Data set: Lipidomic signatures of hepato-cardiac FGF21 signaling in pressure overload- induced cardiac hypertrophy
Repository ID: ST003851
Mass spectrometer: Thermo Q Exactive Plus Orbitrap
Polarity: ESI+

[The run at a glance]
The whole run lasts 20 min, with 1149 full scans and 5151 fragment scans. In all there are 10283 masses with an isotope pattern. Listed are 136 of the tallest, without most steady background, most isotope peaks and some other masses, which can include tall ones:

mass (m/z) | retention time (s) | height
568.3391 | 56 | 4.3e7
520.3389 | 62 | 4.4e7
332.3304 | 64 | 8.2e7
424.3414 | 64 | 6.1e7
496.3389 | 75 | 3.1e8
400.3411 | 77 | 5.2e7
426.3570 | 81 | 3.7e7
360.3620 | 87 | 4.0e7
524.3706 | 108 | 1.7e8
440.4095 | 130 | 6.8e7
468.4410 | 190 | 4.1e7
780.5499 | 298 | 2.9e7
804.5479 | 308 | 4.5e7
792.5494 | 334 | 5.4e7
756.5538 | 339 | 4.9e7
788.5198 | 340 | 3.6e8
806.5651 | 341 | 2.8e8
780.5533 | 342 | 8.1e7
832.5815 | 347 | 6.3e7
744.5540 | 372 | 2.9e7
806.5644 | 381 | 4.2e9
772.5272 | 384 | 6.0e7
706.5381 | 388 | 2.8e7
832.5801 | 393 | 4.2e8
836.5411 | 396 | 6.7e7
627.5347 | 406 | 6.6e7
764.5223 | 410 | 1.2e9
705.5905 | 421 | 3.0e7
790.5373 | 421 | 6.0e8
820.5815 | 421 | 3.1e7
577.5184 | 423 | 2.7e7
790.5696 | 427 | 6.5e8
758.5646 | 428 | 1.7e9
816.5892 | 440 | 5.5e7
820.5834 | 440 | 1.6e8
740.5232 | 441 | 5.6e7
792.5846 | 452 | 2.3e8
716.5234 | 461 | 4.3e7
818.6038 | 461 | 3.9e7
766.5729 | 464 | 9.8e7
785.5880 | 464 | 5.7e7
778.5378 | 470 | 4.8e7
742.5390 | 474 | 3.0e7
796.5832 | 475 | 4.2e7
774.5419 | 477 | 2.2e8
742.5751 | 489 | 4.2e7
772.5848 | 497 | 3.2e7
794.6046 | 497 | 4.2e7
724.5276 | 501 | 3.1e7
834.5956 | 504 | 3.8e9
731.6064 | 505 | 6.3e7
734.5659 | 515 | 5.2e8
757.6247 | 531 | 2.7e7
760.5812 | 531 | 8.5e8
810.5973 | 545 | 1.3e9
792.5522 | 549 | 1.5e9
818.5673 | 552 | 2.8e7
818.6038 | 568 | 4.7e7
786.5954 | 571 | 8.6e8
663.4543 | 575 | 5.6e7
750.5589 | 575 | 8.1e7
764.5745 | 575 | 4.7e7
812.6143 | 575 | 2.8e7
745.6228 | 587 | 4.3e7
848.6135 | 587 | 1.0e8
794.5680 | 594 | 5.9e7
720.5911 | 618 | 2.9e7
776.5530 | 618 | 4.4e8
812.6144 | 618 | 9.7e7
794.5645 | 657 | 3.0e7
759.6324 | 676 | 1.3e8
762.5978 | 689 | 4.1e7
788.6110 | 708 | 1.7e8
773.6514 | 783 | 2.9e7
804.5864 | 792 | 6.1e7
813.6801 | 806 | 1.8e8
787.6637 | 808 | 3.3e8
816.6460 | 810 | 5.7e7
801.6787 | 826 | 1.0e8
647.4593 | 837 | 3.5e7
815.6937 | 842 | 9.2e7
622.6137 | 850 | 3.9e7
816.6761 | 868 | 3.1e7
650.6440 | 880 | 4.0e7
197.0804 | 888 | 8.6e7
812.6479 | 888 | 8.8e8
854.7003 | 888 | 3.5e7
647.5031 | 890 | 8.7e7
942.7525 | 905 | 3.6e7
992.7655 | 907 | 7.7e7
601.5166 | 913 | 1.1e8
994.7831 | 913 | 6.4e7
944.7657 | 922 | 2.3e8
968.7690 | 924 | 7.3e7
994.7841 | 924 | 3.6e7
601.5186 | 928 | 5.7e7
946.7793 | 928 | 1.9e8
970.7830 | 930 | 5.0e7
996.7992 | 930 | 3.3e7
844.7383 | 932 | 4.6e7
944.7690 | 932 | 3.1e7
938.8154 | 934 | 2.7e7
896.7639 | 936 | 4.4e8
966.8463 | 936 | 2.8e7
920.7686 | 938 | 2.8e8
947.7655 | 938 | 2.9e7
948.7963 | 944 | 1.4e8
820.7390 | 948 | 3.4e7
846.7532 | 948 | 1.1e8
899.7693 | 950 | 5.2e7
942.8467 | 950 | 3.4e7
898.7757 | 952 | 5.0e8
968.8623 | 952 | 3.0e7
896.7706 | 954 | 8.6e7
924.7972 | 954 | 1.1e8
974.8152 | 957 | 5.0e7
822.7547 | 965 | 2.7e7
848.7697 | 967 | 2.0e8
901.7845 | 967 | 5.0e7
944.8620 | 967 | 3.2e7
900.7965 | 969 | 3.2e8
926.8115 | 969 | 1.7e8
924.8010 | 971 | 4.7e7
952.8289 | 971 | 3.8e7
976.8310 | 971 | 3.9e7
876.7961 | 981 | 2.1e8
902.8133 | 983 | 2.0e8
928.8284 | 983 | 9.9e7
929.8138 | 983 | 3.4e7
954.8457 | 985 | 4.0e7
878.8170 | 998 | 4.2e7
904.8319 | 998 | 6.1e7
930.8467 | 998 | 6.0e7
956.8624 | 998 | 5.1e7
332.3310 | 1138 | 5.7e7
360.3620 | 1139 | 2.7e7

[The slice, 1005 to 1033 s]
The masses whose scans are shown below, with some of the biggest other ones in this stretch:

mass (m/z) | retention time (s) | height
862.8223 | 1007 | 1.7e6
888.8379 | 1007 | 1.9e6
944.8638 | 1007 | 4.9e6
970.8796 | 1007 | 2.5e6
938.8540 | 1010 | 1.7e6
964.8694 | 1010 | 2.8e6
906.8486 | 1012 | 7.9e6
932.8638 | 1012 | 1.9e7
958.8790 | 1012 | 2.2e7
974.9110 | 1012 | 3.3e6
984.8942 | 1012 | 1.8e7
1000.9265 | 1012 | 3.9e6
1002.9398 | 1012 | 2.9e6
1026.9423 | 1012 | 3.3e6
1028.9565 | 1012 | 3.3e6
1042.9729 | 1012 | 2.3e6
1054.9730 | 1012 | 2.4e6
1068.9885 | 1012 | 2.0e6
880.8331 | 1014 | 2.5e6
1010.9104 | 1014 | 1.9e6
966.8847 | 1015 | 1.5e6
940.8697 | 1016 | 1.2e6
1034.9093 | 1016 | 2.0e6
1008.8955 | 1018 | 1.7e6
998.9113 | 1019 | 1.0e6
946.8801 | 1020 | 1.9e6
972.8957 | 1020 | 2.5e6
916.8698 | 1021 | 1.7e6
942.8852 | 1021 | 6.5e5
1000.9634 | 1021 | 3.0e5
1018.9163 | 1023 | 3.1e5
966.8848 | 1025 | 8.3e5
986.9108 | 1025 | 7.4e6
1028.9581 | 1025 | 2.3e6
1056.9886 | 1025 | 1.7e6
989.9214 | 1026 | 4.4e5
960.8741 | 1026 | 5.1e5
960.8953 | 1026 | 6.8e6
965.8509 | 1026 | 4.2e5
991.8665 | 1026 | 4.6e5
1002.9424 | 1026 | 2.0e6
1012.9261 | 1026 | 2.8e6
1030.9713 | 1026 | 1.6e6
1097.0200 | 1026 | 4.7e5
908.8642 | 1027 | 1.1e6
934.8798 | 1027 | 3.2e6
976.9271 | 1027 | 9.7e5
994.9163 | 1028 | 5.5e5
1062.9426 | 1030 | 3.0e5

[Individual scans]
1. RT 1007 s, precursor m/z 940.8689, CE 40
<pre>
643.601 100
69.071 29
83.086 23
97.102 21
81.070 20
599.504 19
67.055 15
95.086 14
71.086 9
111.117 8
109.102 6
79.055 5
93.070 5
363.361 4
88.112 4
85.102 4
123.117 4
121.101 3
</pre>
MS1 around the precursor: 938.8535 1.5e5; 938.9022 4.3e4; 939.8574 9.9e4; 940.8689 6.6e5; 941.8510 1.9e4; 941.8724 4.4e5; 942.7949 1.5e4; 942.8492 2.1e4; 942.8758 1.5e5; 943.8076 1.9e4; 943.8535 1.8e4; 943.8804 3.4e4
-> Ion C61H114NO5+, likely [M+NH4]+ of C61H110O5; structure open. (p = 0.81).
Peak formulas, by exact mass:
  m/z 643.601 C43H79O3+
  m/z 599.504 C39H67O4+
  m/z 363.361 C25H47O+
  m/z 111.117 C8H15+
  m/z 109.102 C8H13+
  m/z 97.102 C7H13+
  m/z 95.086 C7H11+
  m/z 93.070 C7H9+
  m/z 85.102 C6H13+
  m/z 83.086 C6H11+
  m/z 81.070 C6H9+
  m/z 79.055 C6H7+
  m/z 71.086 C5H11+
  m/z 69.071 C5H9+
  m/z 67.055 C5H7+

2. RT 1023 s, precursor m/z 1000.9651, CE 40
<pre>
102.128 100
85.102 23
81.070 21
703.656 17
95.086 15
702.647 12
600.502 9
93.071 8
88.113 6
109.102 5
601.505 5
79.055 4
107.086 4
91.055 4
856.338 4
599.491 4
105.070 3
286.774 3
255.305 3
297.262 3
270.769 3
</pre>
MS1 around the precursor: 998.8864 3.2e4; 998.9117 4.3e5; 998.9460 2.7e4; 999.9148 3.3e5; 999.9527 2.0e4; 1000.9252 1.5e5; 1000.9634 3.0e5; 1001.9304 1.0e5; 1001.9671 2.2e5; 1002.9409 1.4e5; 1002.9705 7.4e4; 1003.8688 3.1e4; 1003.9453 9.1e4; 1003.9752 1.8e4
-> By mass alone: 109.102 C8H13+, 102.128 C6H16N+, 95.086 C7H11+, 93.071 C7H9+, 88.113 C5H14N+, 85.102 C6H13+, 81.070 C6H9+.

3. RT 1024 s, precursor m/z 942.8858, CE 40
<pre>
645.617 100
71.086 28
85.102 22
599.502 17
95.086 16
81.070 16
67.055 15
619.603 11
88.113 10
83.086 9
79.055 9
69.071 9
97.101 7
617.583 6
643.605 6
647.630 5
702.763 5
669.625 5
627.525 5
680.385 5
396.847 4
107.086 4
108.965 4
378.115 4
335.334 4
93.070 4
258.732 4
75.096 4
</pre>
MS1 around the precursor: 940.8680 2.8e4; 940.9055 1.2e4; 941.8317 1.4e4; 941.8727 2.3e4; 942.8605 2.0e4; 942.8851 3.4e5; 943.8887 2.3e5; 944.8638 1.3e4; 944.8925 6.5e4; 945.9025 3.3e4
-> Best ion formula, uncertain: C61H116NO5+. Another ion of the same compound would help confirm this. (p = 0.60).
Peak formulas, by exact mass:
  m/z 645.617 C43H81O3+
  m/z 643.605 C43H79O3+
  m/z 619.603 C41H79O3+
  m/z 107.086 C8H11+
  m/z 97.101 C7H13+
  m/z 95.086 C7H11+
  m/z 93.070 C7H9+
  m/z 88.113 C5H14N+
  m/z 85.102 C6H13+
  m/z 83.086 C6H11+
  m/z 81.070 C6H9+
  m/z 79.055 C6H7+
  m/z 71.086 C5H11+
  m/z 69.071 C5H9+
  m/z 67.055 C5H7+

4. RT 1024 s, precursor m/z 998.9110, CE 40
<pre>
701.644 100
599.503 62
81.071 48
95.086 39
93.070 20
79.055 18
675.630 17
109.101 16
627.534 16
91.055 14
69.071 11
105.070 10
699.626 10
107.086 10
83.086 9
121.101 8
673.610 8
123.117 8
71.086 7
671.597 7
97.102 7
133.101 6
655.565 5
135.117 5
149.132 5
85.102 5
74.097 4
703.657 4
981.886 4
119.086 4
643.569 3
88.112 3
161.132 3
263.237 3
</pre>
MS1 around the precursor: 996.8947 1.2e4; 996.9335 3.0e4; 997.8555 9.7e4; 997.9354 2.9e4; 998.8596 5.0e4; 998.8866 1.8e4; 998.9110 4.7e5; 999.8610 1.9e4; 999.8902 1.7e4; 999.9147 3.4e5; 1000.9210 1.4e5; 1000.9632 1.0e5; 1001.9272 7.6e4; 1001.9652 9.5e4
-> Level 3: TG 61:4 | C64H116O6 | [M+NH4]+. Only the total of carbons and double bonds is known.
Peak formulas, by exact mass:
  m/z 701.644 C46H85O4+
  m/z 675.630 C44H83O4+
  m/z 671.597 C44H79O4+
  m/z 655.565 C43H75O4+
  m/z 627.534 C41H71O4+
  m/z 599.503 C39H67O4+
  m/z 149.132 C11H17+
  m/z 135.117 C10H15+
  m/z 133.101 C10H13+
  m/z 123.117 C9H15+
  m/z 121.101 C9H13+
  m/z 109.101 C8H13+
  m/z 107.086 C8H11+
  m/z 105.070 C8H9+
  m/z 97.102 C7H13+
  m/z 95.086 C7H11+
  m/z 93.070 C7H9+
  m/z 91.055 C7H7+
  m/z 85.102 C6H13+
  m/z 83.086 C6H11+
  m/z 81.071 C6H9+
  m/z 79.055 C6H7+
  m/z 74.097 C4H12N+
  m/z 71.086 C5H11+
  m/z 69.071 C5H9+

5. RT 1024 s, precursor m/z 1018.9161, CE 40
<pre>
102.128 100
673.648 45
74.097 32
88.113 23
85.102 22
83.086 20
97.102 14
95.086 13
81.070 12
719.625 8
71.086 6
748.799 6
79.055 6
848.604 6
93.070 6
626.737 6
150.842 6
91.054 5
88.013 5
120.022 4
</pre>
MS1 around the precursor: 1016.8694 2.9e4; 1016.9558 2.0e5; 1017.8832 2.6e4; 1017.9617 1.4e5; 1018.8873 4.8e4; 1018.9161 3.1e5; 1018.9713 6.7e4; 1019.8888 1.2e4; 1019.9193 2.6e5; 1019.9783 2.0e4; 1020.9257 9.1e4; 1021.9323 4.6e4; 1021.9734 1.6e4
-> Best ion formula, uncertain: C67H120NO5+. Another ion of the same compound would help confirm this. (p = 0.80).
Peak formulas, by exact mass:
  m/z 673.648 C45H85O3+
  m/z 102.128 C6H16N+
  m/z 97.102 C7H13+
  m/z 95.086 C7H11+
  m/z 93.070 C7H9+
  m/z 91.054 C7H7+
  m/z 88.113 C5H14N+
  m/z 85.102 C6H13+
  m/z 83.086 C6H11+
  m/z 81.070 C6H9+
  m/z 79.055 C6H7+
  m/z 74.097 C4H12N+
  m/z 71.086 C5H11+

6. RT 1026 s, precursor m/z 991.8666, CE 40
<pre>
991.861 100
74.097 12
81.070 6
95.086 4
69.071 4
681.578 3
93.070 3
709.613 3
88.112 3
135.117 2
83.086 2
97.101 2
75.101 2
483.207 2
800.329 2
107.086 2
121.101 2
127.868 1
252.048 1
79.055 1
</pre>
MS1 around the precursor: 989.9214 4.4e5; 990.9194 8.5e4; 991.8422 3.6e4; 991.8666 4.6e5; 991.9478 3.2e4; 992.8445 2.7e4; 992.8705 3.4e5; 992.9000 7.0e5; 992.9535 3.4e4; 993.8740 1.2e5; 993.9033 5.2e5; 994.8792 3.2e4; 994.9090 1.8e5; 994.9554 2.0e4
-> By mass alone: 135.117 C10H15+, 121.101 C9H13+, 107.086 C8H11+, 97.101 C7H13+, 95.086 C7H11+, 93.070 C7H9+, 88.112 C5H14N+, 83.086 C6H11+, 81.070 C6H9+, 79.055 C6H7+, 74.097 C4H12N+, 69.071 C5H9+.

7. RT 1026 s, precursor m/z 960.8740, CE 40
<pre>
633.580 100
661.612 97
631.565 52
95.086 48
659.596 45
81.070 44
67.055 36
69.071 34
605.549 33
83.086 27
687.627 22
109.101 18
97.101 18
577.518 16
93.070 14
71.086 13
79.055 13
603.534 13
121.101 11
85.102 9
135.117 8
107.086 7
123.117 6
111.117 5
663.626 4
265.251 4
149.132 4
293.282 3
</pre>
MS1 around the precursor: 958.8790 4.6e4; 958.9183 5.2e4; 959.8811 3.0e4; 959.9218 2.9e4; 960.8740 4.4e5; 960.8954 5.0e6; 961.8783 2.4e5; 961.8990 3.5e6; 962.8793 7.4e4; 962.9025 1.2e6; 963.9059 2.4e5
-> Best ion formula, uncertain: C61H116NO6+. The spectrum may be mixed.

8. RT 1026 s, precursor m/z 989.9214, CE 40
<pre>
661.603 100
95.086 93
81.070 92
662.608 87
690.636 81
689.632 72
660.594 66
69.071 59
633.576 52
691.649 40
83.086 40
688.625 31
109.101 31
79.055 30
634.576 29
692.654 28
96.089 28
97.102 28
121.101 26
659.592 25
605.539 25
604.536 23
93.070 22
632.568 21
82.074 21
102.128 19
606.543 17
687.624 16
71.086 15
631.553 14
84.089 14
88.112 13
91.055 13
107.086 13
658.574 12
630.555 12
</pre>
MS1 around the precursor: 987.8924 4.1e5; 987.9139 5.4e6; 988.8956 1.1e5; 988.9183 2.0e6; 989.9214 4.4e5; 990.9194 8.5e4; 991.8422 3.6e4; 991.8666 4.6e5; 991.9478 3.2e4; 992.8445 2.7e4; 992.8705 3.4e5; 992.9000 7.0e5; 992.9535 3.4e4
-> Composition C62H121N2O6+; not identified further. Another ion of the same compound would help confirm this. (p = 0.93).
Peak formulas, by exact mass:
  m/z 692.654 C44H86NO4+
  m/z 689.632 C44H83NO4+•
  m/z 688.625 C44H82NO4+
  m/z 687.624 C40H83N2O6+
  m/z 662.608 C42H80NO4+
  m/z 661.603 C42H79NO4+•
  m/z 660.594 C42H78NO4+
  m/z 659.592 C38H79N2O6+
  m/z 634.576 C40H76NO4+
  m/z 633.576 C36H77N2O6+
  m/z 631.553 C40H73NO4+•
  m/z 605.539 C38H71NO4+•
  m/z 121.101 C9H13+
  m/z 109.101 C8H13+
  m/z 107.086 C8H11+
  m/z 102.128 C6H16N+
  m/z 97.102 C7H13+
  m/z 95.086 C7H11+
  m/z 93.070 C7H9+
  m/z 91.055 C7H7+
  m/z 88.112 C5H14N+
  m/z 83.086 C6H11+
  m/z 81.070 C6H9+
  m/z 79.055 C6H7+
  m/z 71.086 C5H11+
  m/z 69.071 C5H9+

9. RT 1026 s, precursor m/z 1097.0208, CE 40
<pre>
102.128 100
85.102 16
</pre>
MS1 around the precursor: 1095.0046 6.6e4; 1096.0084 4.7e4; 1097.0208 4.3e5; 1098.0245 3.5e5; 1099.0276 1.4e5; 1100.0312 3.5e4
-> Best ion formula, uncertain: C71H134NO6+. (p = 0.56).
Peak formulas, by exact mass:
  m/z 85.102 C6H13+

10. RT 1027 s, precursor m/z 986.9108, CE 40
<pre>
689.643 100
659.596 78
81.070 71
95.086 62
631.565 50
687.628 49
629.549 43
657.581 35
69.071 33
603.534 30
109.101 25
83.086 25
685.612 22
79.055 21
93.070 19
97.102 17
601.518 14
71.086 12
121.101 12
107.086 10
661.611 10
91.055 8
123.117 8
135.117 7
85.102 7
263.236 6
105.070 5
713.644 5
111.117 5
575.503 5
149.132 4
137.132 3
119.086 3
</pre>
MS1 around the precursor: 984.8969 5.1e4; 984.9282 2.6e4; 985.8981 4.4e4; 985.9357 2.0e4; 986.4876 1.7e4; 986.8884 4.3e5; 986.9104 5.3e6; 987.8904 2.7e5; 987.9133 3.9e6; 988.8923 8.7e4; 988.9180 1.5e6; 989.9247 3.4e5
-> Level 3: TG 60:3 | C63H116O6 | [M+NH4]+.
Peak formulas, by exact mass:
  m/z 713.644 C47H85O4+
  m/z 689.643 C45H85O4+
  m/z 687.628 C45H83O4+
  m/z 685.612 C45H81O4+
  m/z 659.596 C43H79O4+
  m/z 657.581 C43H77O4+
  m/z 631.565 C41H75O4+
  m/z 629.549 C41H73O4+
  m/z 603.534 C39H71O4+
  m/z 601.518 C39H69O4+
  m/z 575.503 C37H67O4+
  m/z 263.236 C18H31O+
  m/z 135.117 C10H15+
  m/z 123.117 C9H15+
  m/z 121.101 C9H13+
  m/z 111.117 C8H15+
  m/z 109.101 C8H13+
  m/z 107.086 C8H11+
  m/z 105.070 C8H9+
  m/z 97.102 C7H13+
  m/z 95.086 C7H11+
  m/z 93.070 C7H9+
  m/z 91.055 C7H7+
  m/z 85.102 C6H13+
  m/z 83.086 C6H11+
  m/z 81.070 C6H9+
  m/z 79.055 C6H7+
  m/z 71.086 C5H11+
  m/z 69.071 C5H9+

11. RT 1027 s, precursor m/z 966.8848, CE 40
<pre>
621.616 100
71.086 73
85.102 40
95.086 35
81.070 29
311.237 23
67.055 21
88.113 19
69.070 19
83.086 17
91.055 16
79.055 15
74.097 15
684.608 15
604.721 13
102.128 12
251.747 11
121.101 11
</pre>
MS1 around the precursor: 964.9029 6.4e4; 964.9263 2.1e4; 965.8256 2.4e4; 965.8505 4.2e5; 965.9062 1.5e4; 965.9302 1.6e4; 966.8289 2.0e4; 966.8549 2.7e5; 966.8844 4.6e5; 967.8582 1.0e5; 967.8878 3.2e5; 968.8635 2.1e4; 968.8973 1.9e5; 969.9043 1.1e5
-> Best ion formula, uncertain: C63H116NO5+. (p = 0.50).
Peak formulas, by exact mass:
  m/z 684.608 C45H80O4+•
  m/z 311.237 C22H31O+
  m/z 121.101 C9H13+
  m/z 95.086 C7H11+
  m/z 91.055 C7H7+
  m/z 85.102 C6H13+
  m/z 83.086 C6H11+
  m/z 81.070 C6H9+
  m/z 79.055 C6H7+
  m/z 71.086 C5H11+
  m/z 69.070 C5H9+
  m/z 67.055 C5H7+

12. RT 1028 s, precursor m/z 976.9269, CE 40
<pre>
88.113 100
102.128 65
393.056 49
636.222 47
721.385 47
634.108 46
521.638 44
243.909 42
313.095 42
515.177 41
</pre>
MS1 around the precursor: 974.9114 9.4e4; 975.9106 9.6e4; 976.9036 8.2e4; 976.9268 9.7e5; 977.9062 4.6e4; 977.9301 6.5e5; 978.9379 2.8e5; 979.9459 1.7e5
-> Best ion formula, uncertain: C62H122NO6+.

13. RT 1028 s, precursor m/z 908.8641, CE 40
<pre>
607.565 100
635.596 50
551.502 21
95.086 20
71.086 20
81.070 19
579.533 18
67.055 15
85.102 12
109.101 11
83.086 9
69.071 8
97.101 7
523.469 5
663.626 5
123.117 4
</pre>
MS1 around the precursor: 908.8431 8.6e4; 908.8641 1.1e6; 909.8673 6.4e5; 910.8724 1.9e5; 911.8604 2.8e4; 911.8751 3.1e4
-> triacylglycerol; TG 54:0; C57H110O6; [M+NH4]+. Only the total of carbons and double bonds is known.
Peak formulas, by exact mass:
  m/z 635.596 C41H79O4+
  m/z 607.565 C39H75O4+
  m/z 579.533 C37H71O4+
  m/z 123.117 C9H15+
  m/z 109.101 C8H13+
  m/z 97.101 C7H13+
  m/z 95.086 C7H11+
  m/z 85.102 C6H13+
  m/z 83.086 C6H11+
  m/z 81.070 C6H9+
  m/z 71.086 C5H11+
  m/z 69.071 C5H9+
  m/z 67.055 C5H7+

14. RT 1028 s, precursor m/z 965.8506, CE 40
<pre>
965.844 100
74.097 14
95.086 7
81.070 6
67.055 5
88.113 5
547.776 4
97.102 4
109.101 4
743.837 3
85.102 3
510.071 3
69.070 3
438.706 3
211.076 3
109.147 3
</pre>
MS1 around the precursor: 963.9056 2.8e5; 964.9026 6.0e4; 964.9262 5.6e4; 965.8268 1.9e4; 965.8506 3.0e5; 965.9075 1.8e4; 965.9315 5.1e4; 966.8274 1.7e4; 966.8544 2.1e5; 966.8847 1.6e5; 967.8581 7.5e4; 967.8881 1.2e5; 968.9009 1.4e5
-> By mass alone: 109.101 C8H13+, 97.102 C7H13+, 95.086 C7H11+, 88.113 C5H14N+, 85.102 C6H13+, 81.070 C6H9+, 74.097 C4H12N+, 69.070 C5H9+, 67.055 C5H7+.

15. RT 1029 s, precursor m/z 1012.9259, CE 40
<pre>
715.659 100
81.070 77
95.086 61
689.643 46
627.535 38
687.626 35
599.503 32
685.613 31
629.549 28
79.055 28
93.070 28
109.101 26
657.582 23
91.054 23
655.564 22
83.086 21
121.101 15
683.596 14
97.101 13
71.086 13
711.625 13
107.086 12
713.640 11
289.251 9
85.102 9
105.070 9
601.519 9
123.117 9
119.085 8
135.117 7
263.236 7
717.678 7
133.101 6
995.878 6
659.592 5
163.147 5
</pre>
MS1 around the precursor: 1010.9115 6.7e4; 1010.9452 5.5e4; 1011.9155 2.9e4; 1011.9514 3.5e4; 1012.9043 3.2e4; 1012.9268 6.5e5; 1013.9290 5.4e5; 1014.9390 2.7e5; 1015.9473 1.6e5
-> triacylglycerol; TG 62:4; C65H118O6; [M+NH4]+.
Peak formulas, by exact mass:
  m/z 717.678 C47H89O4+
  m/z 715.659 C47H87O4+
  m/z 689.643 C45H85O4+
  m/z 687.626 C45H83O4+
  m/z 685.613 C45H81O4+
  m/z 683.596 C45H79O4+
  m/z 657.582 C43H77O4+
  m/z 629.549 C41H73O4+
  m/z 627.535 C41H71O4+
  m/z 601.519 C39H69O4+
  m/z 599.503 C39H67O4+
  m/z 263.236 C18H31O+
  m/z 135.117 C10H15+
  m/z 133.101 C10H13+
  m/z 123.117 C9H15+
  m/z 121.101 C9H13+
  m/z 119.085 C9H11+
  m/z 109.101 C8H13+
  m/z 107.086 C8H11+
  m/z 105.070 C8H9+
  m/z 97.101 C7H13+
  m/z 95.086 C7H11+
  m/z 93.070 C7H9+
  m/z 91.054 C7H7+
  m/z 85.102 C6H13+
  m/z 83.086 C6H11+
  m/z 81.070 C6H9+
  m/z 79.055 C6H7+
  m/z 71.086 C5H11+

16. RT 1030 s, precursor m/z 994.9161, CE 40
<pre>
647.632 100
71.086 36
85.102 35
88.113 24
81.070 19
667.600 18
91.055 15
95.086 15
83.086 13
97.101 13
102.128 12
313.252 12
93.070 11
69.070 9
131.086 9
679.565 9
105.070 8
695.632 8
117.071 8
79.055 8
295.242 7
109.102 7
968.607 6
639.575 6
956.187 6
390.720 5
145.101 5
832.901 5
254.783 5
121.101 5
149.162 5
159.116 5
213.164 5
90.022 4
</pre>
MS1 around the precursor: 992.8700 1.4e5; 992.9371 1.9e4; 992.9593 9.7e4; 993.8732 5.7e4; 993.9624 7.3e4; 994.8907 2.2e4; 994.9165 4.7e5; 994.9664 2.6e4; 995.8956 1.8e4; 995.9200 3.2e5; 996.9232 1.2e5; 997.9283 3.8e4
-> Best ion formula, uncertain: C65H120NO5+. Another ion of the same compound would help confirm this. (p = 0.83).
Peak formulas, by exact mass:
  m/z 695.632 C47H83O3+
  m/z 647.632 C43H83O3+
  m/z 639.575 C43H75O3+
  m/z 313.252 C22H33O+
  m/z 295.242 C22H31+
  m/z 213.164 C16H21+
  m/z 159.116 C12H15+
  m/z 145.101 C11H13+
  m/z 131.086 C10H11+
  m/z 121.101 C9H13+
  m/z 117.071 C9H9+
  m/z 109.102 C8H13+
  m/z 105.070 C8H9+
  m/z 102.128 C6H16N+
  m/z 97.101 C7H13+
  m/z 95.086 C7H11+
  m/z 93.070 C7H9+
  m/z 91.055 C7H7+
  m/z 88.113 C5H14N+
  m/z 85.102 C6H13+
  m/z 83.086 C6H11+
  m/z 81.070 C6H9+
  m/z 79.055 C6H7+
  m/z 71.086 C5H11+
  m/z 69.070 C5H9+

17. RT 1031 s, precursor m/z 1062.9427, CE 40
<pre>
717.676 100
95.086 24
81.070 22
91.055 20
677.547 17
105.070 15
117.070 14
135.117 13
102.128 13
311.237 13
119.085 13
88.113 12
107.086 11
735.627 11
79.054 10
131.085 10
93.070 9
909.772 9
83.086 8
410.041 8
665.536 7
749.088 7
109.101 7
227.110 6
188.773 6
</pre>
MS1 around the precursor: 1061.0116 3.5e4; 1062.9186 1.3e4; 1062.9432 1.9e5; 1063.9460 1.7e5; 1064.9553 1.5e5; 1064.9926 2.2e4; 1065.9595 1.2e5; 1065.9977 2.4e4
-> Ion C69H124NO6+, likely [M+NH4]+ of C69H120O6; structure open. (p = 0.74). Class: Glycerolipids.
Peak formulas, by exact mass:
  m/z 735.627 C49H83O4+
  m/z 717.676 C47H89O4+
  m/z 311.237 C22H31O+
  m/z 135.117 C10H15+
  m/z 131.085 C10H11+
  m/z 119.085 C9H11+
  m/z 117.070 C9H9+
  m/z 109.101 C8H13+
  m/z 107.086 C8H11+
  m/z 105.070 C8H9+
  m/z 95.086 C7H11+
  m/z 93.070 C7H9+
  m/z 91.055 C7H7+
  m/z 83.086 C6H11+
  m/z 81.070 C6H9+
  m/z 79.054 C6H7+

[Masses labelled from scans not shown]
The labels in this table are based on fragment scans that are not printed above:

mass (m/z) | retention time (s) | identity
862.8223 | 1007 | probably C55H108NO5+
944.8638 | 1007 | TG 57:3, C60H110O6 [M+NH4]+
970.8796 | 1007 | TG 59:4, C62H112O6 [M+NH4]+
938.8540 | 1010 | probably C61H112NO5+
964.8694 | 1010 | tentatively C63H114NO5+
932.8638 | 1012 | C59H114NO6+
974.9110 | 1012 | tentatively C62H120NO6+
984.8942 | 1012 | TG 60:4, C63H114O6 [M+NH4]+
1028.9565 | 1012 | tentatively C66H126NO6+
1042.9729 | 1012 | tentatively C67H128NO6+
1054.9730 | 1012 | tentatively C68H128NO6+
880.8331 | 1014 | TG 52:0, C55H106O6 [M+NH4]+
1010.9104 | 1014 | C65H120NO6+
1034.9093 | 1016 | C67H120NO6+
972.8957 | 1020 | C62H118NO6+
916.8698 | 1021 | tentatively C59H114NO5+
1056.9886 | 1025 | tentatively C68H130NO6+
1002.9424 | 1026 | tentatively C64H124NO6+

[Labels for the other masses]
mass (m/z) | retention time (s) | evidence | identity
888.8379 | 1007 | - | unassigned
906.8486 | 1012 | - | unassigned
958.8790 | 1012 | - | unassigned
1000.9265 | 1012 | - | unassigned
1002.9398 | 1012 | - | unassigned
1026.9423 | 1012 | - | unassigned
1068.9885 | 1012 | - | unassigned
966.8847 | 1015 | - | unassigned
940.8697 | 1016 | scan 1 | probably C61H110O5 [M+NH4]+
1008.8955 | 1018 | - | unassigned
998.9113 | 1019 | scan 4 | TG 61:4, C64H116O6 [M+NH4]+
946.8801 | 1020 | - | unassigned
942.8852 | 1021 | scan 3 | tentatively C61H116NO5+
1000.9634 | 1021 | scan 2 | unassigned
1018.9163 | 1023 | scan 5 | tentatively C67H120NO5+
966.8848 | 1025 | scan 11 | tentatively C63H116NO5+
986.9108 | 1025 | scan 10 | TG 60:3, C63H116O6 [M+NH4]+
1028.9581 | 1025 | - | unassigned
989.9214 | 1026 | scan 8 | probably C62H121N2O6+
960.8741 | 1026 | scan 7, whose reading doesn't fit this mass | unassigned
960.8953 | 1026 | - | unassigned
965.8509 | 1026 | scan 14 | unassigned
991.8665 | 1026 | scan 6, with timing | probably [M+Na]+ of the molecule that gives 986.9108 (TG 60:3)
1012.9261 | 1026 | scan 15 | TG 62:4, C65H118O6 [M+NH4]+
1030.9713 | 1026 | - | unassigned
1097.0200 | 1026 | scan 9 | tentatively C71H134NO6+
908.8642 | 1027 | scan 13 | TG 54:0, C57H110O6 [M+NH4]+
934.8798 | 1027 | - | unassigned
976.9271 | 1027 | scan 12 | tentatively C62H122NO6+
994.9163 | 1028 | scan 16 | tentatively C65H120NO5+
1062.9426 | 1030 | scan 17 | probably C69H120O6 [M+NH4]+

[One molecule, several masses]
- At 1025 s, 2 masses probably come from one molecule, TG 60:3 (C63H116O6): 986.9108 [M+NH4]+ and 991.8665 [M+Na]+.